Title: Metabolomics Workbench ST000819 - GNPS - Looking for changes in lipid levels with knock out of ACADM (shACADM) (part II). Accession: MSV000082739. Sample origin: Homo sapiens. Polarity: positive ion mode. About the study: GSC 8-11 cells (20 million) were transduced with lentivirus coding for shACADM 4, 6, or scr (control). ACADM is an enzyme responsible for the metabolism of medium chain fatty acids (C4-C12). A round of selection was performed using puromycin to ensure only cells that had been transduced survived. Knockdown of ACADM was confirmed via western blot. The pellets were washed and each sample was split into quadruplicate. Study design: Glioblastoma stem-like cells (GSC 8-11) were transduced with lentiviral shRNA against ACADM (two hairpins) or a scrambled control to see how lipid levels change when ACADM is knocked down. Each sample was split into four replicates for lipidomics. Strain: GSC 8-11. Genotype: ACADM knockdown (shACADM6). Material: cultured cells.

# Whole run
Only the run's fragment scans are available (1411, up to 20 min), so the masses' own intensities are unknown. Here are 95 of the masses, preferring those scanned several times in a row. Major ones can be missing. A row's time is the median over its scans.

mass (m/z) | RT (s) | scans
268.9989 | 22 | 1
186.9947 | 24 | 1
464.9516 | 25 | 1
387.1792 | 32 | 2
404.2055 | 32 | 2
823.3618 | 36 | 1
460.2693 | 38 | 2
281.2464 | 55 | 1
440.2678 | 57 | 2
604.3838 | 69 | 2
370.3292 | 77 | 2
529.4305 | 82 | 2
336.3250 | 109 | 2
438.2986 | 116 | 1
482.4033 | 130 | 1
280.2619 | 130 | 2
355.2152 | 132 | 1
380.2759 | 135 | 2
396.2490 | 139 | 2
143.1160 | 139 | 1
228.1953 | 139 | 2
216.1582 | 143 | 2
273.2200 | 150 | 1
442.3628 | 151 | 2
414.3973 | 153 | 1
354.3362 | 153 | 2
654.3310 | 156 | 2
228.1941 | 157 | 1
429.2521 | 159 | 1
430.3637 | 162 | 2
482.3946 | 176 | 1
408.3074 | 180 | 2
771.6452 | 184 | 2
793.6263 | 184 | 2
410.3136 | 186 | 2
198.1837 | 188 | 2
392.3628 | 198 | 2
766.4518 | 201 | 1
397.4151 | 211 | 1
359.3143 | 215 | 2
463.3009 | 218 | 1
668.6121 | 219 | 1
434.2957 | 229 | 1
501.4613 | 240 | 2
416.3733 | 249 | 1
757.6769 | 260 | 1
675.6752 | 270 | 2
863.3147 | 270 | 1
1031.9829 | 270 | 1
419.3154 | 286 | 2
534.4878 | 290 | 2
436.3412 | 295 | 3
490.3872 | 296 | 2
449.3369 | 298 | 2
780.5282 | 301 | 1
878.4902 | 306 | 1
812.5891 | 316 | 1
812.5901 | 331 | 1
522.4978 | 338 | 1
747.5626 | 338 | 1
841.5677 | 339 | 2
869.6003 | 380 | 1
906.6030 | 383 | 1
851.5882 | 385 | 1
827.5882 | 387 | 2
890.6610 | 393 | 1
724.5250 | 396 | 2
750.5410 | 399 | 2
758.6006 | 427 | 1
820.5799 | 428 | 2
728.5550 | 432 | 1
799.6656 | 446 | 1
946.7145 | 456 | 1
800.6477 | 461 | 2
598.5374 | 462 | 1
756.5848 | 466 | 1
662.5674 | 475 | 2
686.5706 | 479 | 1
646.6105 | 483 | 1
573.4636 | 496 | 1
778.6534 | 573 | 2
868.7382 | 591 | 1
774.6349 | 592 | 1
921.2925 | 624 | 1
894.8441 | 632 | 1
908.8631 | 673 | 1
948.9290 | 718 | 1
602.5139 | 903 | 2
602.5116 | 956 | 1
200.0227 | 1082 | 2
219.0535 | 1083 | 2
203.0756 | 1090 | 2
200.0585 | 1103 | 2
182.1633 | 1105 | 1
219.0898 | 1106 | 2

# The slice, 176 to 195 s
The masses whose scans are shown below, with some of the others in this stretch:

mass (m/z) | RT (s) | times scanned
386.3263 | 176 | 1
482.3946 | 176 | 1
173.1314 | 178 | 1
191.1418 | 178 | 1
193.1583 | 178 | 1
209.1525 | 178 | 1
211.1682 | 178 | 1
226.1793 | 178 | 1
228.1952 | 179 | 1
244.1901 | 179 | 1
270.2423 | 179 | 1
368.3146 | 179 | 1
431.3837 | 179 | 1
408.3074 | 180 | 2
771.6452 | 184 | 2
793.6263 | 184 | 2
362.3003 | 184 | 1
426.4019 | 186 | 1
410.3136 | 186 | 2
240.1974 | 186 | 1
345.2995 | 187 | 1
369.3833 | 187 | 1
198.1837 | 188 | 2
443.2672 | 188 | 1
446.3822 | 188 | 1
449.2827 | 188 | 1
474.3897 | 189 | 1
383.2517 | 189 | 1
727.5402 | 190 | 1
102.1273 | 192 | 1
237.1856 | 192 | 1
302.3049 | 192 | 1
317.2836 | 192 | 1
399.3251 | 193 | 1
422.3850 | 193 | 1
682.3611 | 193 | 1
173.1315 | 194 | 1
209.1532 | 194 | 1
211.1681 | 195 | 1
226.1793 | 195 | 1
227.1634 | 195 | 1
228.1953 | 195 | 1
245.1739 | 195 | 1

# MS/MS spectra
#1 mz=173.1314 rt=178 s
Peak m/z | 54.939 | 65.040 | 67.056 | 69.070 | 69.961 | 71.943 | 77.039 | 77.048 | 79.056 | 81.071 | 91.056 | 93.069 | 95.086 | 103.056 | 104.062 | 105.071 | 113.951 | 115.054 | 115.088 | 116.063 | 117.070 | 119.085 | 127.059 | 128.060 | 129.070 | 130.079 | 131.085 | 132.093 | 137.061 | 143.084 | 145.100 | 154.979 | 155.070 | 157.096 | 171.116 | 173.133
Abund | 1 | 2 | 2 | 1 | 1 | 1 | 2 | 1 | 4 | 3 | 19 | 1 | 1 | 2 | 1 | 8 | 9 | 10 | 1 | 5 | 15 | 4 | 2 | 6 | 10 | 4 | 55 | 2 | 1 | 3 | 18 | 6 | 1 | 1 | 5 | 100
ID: Composition C13H17+; not identified further.
Fragment ions: 81.071 C6H9+ loss of C7H8 | 105.071 C8H9+ loss of C5H8 | 115.054 C9H7+ loss of C4H10 | 117.070 C9H9+ loss of C4H8 | 119.085 C9H11+ loss of C4H6 | 129.070 C10H9+ loss of C3H8 | 131.085 C10H11+ loss of C3H6 | 145.100 C11H13+ loss of C2H4 | 173.133 C13H17+ precursor

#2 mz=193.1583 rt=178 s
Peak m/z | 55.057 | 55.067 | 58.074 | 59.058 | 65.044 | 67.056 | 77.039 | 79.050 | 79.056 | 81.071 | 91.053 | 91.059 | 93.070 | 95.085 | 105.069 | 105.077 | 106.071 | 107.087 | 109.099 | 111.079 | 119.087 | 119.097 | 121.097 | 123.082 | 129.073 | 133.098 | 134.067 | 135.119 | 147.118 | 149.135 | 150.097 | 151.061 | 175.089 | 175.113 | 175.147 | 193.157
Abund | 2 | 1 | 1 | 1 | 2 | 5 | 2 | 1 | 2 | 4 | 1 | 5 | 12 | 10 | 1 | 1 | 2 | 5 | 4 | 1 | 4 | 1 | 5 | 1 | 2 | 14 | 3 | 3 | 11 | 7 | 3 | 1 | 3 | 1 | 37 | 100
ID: Composition C13H21O+; not identified further. Possibly formed in the source.
Fragment ions: 77.039 C6H5+ | 93.070 C7H9+ | 95.085 C7H11+ loss of C6H10O | 147.118 C11H15+ loss of C2H6O | 175.147 C13H19+ loss of H2O | 193.157 C13H21O+ precursor

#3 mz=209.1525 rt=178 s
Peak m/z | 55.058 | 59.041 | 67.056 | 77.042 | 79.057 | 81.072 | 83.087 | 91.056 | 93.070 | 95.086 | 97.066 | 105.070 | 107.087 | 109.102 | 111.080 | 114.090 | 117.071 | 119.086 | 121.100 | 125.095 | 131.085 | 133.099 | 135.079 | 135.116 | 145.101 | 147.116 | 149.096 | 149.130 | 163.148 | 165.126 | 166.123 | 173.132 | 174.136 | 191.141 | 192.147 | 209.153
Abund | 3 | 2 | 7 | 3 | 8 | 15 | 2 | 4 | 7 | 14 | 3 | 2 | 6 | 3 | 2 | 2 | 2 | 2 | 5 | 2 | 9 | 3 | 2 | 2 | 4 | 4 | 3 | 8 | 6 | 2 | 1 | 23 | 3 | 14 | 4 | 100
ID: Composition C13H21O2+; not identified further.
Fragment ions: 93.070 C7H9+ | 95.086 C7H11+ | 97.066 C6H9O+ | 105.070 C8H9+ | 109.102 C8H13+ | 111.080 C7H11O+ loss of C6H10O | 119.086 C9H11+ loss of C4H10O2 | 121.100 C9H13+ loss of C4H8O2 | 125.095 C8H13O+ loss of C5H8O | 131.085 C10H11+ | 135.116 C10H15+ loss of C3H6O2 | 145.101 C11H13+ | 147.116 C11H15+ loss of C2H6O2 | 149.096 C10H13O+ loss of C3H8O | 163.148 C12H19+ loss of CH2O2 | 165.126 C11H17O+ loss of C2H4O | 173.132 C13H17+ loss of 2 H2O | 209.153 C13H21O2+ precursor

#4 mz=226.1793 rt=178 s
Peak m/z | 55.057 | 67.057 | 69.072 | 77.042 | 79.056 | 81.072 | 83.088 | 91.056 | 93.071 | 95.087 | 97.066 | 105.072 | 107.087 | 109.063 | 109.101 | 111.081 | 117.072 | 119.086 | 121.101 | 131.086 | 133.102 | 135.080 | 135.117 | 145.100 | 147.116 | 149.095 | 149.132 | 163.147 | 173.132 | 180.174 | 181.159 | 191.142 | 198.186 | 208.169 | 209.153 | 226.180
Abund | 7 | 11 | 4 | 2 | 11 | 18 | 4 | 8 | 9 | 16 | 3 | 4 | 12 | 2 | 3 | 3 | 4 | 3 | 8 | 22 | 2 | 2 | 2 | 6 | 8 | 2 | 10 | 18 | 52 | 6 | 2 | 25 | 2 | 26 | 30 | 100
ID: Composition C13H24NO2+; not identified further.
Fragment ions: 109.101 C8H13+ | 111.081 C7H11O+ | 119.086 C9H11+ | 121.101 C9H13+ | 131.086 C10H11+ | 133.102 C10H13+ | 135.117 C10H15+ loss of C3H9NO2 | 145.100 C11H13+ | 147.116 C11H15+ | 149.132 C11H17+ loss of C2H7NO2 | 163.147 C12H19+ loss of CH5NO2 | 173.132 C13H17+ loss of 2 H2O + NH3 | 180.174 C12H22N+ loss of CH2O2 | 181.159 C12H21O+ loss of CH3NO | 191.142 C13H19O+ loss of H2O + NH3 | 208.169 C13H22NO+ loss of H2O | 209.153 C13H21O2+ loss of NH3 | 226.180 C13H24NO2+ precursor

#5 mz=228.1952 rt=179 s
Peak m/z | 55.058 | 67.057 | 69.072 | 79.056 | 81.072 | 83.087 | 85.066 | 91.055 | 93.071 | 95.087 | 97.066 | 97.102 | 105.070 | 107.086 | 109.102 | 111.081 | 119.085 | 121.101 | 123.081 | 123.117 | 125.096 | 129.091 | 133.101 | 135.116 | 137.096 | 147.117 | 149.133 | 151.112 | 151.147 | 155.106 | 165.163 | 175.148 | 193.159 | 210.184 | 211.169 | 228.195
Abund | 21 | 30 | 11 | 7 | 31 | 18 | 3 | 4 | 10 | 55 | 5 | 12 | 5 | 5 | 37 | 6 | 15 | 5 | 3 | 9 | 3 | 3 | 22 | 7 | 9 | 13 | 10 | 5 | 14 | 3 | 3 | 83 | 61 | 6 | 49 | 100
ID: Composition C13H26NO2+; not identified further.
Fragment ions: 97.102 C7H13+ | 105.070 C8H9+ | 107.086 C8H11+ | 109.102 C8H13+ | 111.081 C7H11O+ | 119.085 C9H11+ | 121.101 C9H13+ | 123.081 C8H11O+ | 123.117 C9H15+ | 133.101 C10H13+ | 135.116 C10H15+ | 147.117 C11H15+ | 149.133 C11H17+ | 151.112 C10H15O+ | 151.147 C11H19+ loss of C2H7NO2 | 175.148 C13H19+ loss of 2 H2O + NH3 | 193.159 C13H21O+ loss of H2O + NH3 | 210.184 C13H24NO+ loss of H2O | 211.169 C13H23O2+ loss of NH3 | 228.195 C13H26NO2+ precursor

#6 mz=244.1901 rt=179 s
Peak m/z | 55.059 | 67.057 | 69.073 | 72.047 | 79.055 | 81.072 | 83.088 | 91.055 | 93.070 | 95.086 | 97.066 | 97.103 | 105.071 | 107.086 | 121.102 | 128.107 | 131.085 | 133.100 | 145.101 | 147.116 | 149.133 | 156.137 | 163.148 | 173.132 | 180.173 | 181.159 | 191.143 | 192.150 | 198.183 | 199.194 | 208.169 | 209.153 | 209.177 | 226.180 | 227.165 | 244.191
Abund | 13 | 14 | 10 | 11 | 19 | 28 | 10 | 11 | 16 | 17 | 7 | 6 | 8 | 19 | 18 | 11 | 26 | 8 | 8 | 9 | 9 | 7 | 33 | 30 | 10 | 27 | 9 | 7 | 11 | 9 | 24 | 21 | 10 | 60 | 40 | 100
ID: Composition C13H26NO3+; not identified further.
Fragment ions: 79.055 C6H7+ | 93.070 C7H9+ | 95.086 C7H11+ | 107.086 C8H11+ | 121.102 C9H13+ | 128.107 C7H14NO+ | 131.085 C10H11+ | 133.100 C10H13+ | 145.101 C11H13+ | 147.116 C11H15+ | 149.133 C11H17+ | 156.137 C9H18NO+ loss of C4H8O2 | 163.148 C12H19+ | 173.132 C13H17+ | 180.173 C12H22N+ loss of CH2O2 + H2O | 181.159 C12H21O+ loss of CH5NO2 | 191.143 C13H19O+ loss of 2 H2O + NH3 | 192.150 C13H20O+• | 198.183 C12H24NO+ loss of CH2O2 | 208.169 C13H22NO+ loss of 2 H2O | 209.153 C13H21O2+ loss of H2O + NH3 | 226.180 C13H24NO2+ loss of H2O | 227.165 C13H23O3+ loss of NH3 | 244.191 C13H26NO3+ precursor

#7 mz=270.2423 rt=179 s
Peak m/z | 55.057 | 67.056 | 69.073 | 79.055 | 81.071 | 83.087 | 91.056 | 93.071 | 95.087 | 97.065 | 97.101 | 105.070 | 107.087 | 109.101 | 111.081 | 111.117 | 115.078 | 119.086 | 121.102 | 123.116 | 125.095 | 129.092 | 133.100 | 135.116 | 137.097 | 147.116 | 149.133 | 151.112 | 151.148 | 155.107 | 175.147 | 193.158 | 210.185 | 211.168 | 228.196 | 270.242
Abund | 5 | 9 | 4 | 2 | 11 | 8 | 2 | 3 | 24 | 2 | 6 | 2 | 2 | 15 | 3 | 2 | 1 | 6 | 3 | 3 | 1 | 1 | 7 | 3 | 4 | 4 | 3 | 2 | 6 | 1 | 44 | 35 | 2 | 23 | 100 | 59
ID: Composition C16H32NO2+; not identified further.
Fragment ions: 95.087 C7H11+ | 97.101 C7H13+ | 109.101 C8H13+ | 119.086 C9H11+ | 133.100 C10H13+ | 137.097 C9H13O+ | 147.116 C11H15+ | 151.148 C11H19+ | 175.147 C13H19+ | 193.158 C13H21O+ | 211.168 C13H23O2+ loss of C3H9N | 228.196 C13H26NO2+ loss of C3H6 | 270.242 C16H32NO2+ precursor

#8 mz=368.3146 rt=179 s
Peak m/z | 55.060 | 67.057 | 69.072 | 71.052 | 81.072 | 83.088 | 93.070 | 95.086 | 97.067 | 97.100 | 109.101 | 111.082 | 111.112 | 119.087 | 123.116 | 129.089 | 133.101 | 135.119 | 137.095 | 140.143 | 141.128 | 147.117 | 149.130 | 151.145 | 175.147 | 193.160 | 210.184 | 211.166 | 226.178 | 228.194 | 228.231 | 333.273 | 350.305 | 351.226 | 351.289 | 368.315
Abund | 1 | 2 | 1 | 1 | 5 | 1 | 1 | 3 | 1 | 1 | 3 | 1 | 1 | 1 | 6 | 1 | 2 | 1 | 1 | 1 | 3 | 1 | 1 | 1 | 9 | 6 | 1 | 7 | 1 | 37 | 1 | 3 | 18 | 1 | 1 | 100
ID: Composition C22H42NO3+; not identified further.
Fragment ions: 95.086 C7H11+ | 109.101 C8H13+ | 123.116 C9H15+ | 133.101 C10H13+ | 141.128 C9H17O+ | 175.147 C13H19+ | 193.160 C13H21O+ | 228.194 C13H26NO2+ | 350.305 C22H40NO2+ loss of H2O | 368.315 C22H42NO3+ precursor

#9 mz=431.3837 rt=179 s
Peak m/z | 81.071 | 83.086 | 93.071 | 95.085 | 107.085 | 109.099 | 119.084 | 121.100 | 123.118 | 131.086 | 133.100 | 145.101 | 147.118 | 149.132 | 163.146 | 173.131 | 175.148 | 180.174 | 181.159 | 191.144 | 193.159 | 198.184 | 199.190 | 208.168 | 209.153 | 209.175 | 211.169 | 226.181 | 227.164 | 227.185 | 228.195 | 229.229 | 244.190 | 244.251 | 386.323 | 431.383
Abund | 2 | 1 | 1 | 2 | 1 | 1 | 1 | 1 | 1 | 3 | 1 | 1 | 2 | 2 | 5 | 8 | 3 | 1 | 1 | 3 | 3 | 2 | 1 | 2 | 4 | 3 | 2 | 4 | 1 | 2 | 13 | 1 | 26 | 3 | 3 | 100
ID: Low-mass fragments fit 149.132 C11H17+, 131.086 C10H11+, 95.085 C7H11+. Formula candidates: C24H51N2O4+ 0.49.

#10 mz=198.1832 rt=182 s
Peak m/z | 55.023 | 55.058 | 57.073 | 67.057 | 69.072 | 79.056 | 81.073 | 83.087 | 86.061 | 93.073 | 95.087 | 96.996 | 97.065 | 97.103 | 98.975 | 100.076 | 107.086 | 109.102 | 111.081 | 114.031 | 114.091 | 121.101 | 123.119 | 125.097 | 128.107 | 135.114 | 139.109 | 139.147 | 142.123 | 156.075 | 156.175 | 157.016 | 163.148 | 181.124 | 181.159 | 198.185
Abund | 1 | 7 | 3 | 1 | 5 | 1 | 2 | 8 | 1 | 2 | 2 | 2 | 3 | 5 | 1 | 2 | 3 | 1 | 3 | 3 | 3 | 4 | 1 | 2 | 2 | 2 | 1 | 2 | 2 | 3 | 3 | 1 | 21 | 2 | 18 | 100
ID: Composition C12H24NO+; not identified further.
Fragment ions: 86.061 C4H8NO+ | 97.065 C6H9O+ | 100.076 C5H10NO+ loss of C7H14 | 107.086 C8H11+ | 109.102 C8H13+ loss of C4H11NO | 111.081 C7H11O+ loss of C5H13N | 114.091 C6H12NO+ loss of C6H12 | 121.101 C9H13+ | 125.097 C8H13O+ loss of C4H11N | 128.107 C7H14NO+ loss of C5H10 | 139.147 C10H19+ loss of C2H5NO | 142.123 C8H16NO+ loss of C4H8 | 156.175 C10H22N+ loss of C2H2O | 163.148 C12H19+ loss of H2O + NH3 | 181.159 C12H21O+ loss of NH3 | 198.185 C12H24NO+ precursor

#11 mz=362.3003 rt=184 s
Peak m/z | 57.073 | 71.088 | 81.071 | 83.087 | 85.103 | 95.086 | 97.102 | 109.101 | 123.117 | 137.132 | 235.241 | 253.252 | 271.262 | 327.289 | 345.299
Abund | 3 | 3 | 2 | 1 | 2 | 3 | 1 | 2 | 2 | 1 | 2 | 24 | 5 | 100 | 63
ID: Formula candidates: C18H40N3O4+ 0.49.

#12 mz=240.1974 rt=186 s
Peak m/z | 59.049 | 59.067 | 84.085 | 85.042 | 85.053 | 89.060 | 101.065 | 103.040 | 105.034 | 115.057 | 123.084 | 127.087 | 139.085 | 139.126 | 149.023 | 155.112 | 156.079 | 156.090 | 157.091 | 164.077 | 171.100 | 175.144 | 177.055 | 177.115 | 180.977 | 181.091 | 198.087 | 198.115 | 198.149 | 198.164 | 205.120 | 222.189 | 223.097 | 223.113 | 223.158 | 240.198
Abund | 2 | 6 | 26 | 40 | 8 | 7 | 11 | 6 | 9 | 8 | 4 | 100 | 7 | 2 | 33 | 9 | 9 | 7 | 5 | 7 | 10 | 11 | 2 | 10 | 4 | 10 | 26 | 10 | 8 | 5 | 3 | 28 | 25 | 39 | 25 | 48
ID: Low-mass fragments fit 89.060 C4H9O2+.

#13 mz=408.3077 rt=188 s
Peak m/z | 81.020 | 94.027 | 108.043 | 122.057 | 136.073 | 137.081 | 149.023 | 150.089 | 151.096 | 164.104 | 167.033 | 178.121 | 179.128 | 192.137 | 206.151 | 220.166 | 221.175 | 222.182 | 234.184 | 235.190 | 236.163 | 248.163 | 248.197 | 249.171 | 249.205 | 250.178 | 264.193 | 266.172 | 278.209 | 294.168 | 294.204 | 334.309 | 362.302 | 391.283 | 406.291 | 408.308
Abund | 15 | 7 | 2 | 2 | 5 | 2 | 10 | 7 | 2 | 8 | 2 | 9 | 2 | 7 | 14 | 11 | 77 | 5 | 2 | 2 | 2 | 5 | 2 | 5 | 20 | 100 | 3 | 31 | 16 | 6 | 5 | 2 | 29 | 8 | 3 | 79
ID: Best ion formula, uncertain: C24H42NO4+. A better scan would help confirm this.
Fragment ions: 149.023 C8H5O3+ | 192.137 C12H18NO+ | 221.175 C11H25O4+ | 248.163 C15H22NO2+ | 249.205 C13H29O4+ | 250.178 C15H24NO2+ | 278.209 C17H28NO2+ | 294.168 C16H24NO4+ | 294.204 C17H28NO3+ | 362.302 C23H40NO2+ loss of CH2O2 | 391.283 C24H39O4+ loss of NH3 | 408.308 C24H42NO4+ precursor

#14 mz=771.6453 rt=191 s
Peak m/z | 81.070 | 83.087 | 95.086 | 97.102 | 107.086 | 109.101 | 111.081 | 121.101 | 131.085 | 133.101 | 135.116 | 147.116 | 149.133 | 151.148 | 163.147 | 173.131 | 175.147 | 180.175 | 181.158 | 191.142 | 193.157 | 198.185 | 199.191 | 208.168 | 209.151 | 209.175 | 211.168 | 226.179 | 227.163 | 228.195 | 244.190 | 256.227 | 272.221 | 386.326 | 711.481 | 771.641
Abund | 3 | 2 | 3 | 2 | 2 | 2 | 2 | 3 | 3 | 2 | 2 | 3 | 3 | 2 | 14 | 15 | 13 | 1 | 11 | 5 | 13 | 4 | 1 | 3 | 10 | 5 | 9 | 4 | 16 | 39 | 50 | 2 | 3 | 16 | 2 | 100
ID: Low-mass fragments fit 149.133 C11H17+, 131.085 C10H11+, 121.101 C9H13+, 95.086 C7H11+, 81.070 C6H9+.

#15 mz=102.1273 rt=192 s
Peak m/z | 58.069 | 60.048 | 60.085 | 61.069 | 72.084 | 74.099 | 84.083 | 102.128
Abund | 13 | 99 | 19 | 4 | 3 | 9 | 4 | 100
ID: Best ion formula, uncertain: C6H16N+.

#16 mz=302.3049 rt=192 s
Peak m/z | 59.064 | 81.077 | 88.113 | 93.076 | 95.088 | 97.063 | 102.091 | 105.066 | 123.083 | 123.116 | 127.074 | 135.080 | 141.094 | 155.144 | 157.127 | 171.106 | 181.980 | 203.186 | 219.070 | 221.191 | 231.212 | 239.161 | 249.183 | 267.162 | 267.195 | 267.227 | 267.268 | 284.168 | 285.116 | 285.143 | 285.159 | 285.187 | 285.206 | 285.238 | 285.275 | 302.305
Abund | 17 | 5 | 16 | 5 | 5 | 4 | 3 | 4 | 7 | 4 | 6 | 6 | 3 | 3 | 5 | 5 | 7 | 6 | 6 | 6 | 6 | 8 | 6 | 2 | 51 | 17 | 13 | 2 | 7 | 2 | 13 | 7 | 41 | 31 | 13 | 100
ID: Best ion formula, uncertain: C18H40NO2+.

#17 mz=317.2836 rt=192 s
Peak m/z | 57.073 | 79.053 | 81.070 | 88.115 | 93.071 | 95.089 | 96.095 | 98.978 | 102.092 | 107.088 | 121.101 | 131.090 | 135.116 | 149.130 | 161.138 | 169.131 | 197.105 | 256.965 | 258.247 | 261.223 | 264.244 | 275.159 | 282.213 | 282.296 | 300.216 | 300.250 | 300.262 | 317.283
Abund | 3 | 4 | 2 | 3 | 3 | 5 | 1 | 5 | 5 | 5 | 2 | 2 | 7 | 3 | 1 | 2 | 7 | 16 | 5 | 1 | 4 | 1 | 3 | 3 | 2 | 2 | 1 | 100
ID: Low-mass fragments fit 135.116 C10H15+, 121.101 C9H13+, 102.092 C5H12NO+, 81.070 C6H9+.

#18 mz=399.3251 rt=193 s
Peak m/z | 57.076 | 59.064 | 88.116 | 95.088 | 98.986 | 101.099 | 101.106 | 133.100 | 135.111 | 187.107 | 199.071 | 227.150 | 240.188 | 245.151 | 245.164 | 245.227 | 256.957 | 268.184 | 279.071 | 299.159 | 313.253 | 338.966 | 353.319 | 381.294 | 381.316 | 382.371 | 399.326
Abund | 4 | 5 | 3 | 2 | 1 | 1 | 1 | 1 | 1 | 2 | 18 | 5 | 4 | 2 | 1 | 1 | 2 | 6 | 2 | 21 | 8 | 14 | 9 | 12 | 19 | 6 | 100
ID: Best ion formula, uncertain: C27H43O2+.

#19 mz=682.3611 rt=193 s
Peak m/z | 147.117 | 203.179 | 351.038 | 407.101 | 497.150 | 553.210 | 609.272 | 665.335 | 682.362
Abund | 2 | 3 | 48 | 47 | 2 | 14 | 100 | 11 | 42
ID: Precursor loses NH3 to 665.335. Formula candidates: C44H48N3O4+ 0.16.

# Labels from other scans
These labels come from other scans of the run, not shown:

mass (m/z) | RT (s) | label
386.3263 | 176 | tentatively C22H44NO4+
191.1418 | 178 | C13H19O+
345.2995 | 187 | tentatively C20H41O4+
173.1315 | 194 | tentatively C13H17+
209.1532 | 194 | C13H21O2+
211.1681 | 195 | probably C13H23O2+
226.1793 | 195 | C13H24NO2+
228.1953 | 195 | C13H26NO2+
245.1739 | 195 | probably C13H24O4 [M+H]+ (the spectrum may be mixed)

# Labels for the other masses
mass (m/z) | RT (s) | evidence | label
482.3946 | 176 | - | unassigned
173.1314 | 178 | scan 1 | C13H17+
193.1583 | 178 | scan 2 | C13H21O+
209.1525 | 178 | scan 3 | C13H21O2+
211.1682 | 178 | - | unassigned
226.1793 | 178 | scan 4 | C13H24NO2+
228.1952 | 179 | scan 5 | C13H26NO2+
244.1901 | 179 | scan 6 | C13H26NO3+
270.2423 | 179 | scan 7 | C16H32NO2+
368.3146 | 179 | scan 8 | C22H42NO3+
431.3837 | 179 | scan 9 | unassigned
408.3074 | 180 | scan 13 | tentatively C24H42NO4+
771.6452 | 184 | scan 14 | unassigned
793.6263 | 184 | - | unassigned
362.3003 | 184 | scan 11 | unassigned
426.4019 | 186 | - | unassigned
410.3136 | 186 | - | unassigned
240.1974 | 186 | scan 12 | unassigned
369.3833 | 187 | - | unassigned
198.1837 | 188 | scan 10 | C12H24NO+
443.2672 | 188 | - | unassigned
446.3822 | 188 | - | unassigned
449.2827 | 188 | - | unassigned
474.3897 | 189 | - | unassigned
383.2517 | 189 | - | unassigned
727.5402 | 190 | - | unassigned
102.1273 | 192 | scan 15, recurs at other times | tentatively C6H16N+ (perhaps background, or a peak's tail)
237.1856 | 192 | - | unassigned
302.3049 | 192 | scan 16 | tentatively C18H40NO2+
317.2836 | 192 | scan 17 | unassigned
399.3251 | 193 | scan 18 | tentatively C27H43O2+
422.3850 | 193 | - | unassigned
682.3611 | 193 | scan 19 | unassigned
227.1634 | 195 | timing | probably [M+H-H2O]+ of the molecule that gives 245.1739 (C13H24O4)

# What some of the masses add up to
- At 195 s, 2 masses probably come from one molecule, C13H24O4: 245.1739 [M+H]+ and 227.1634 [M+H-H2O]+.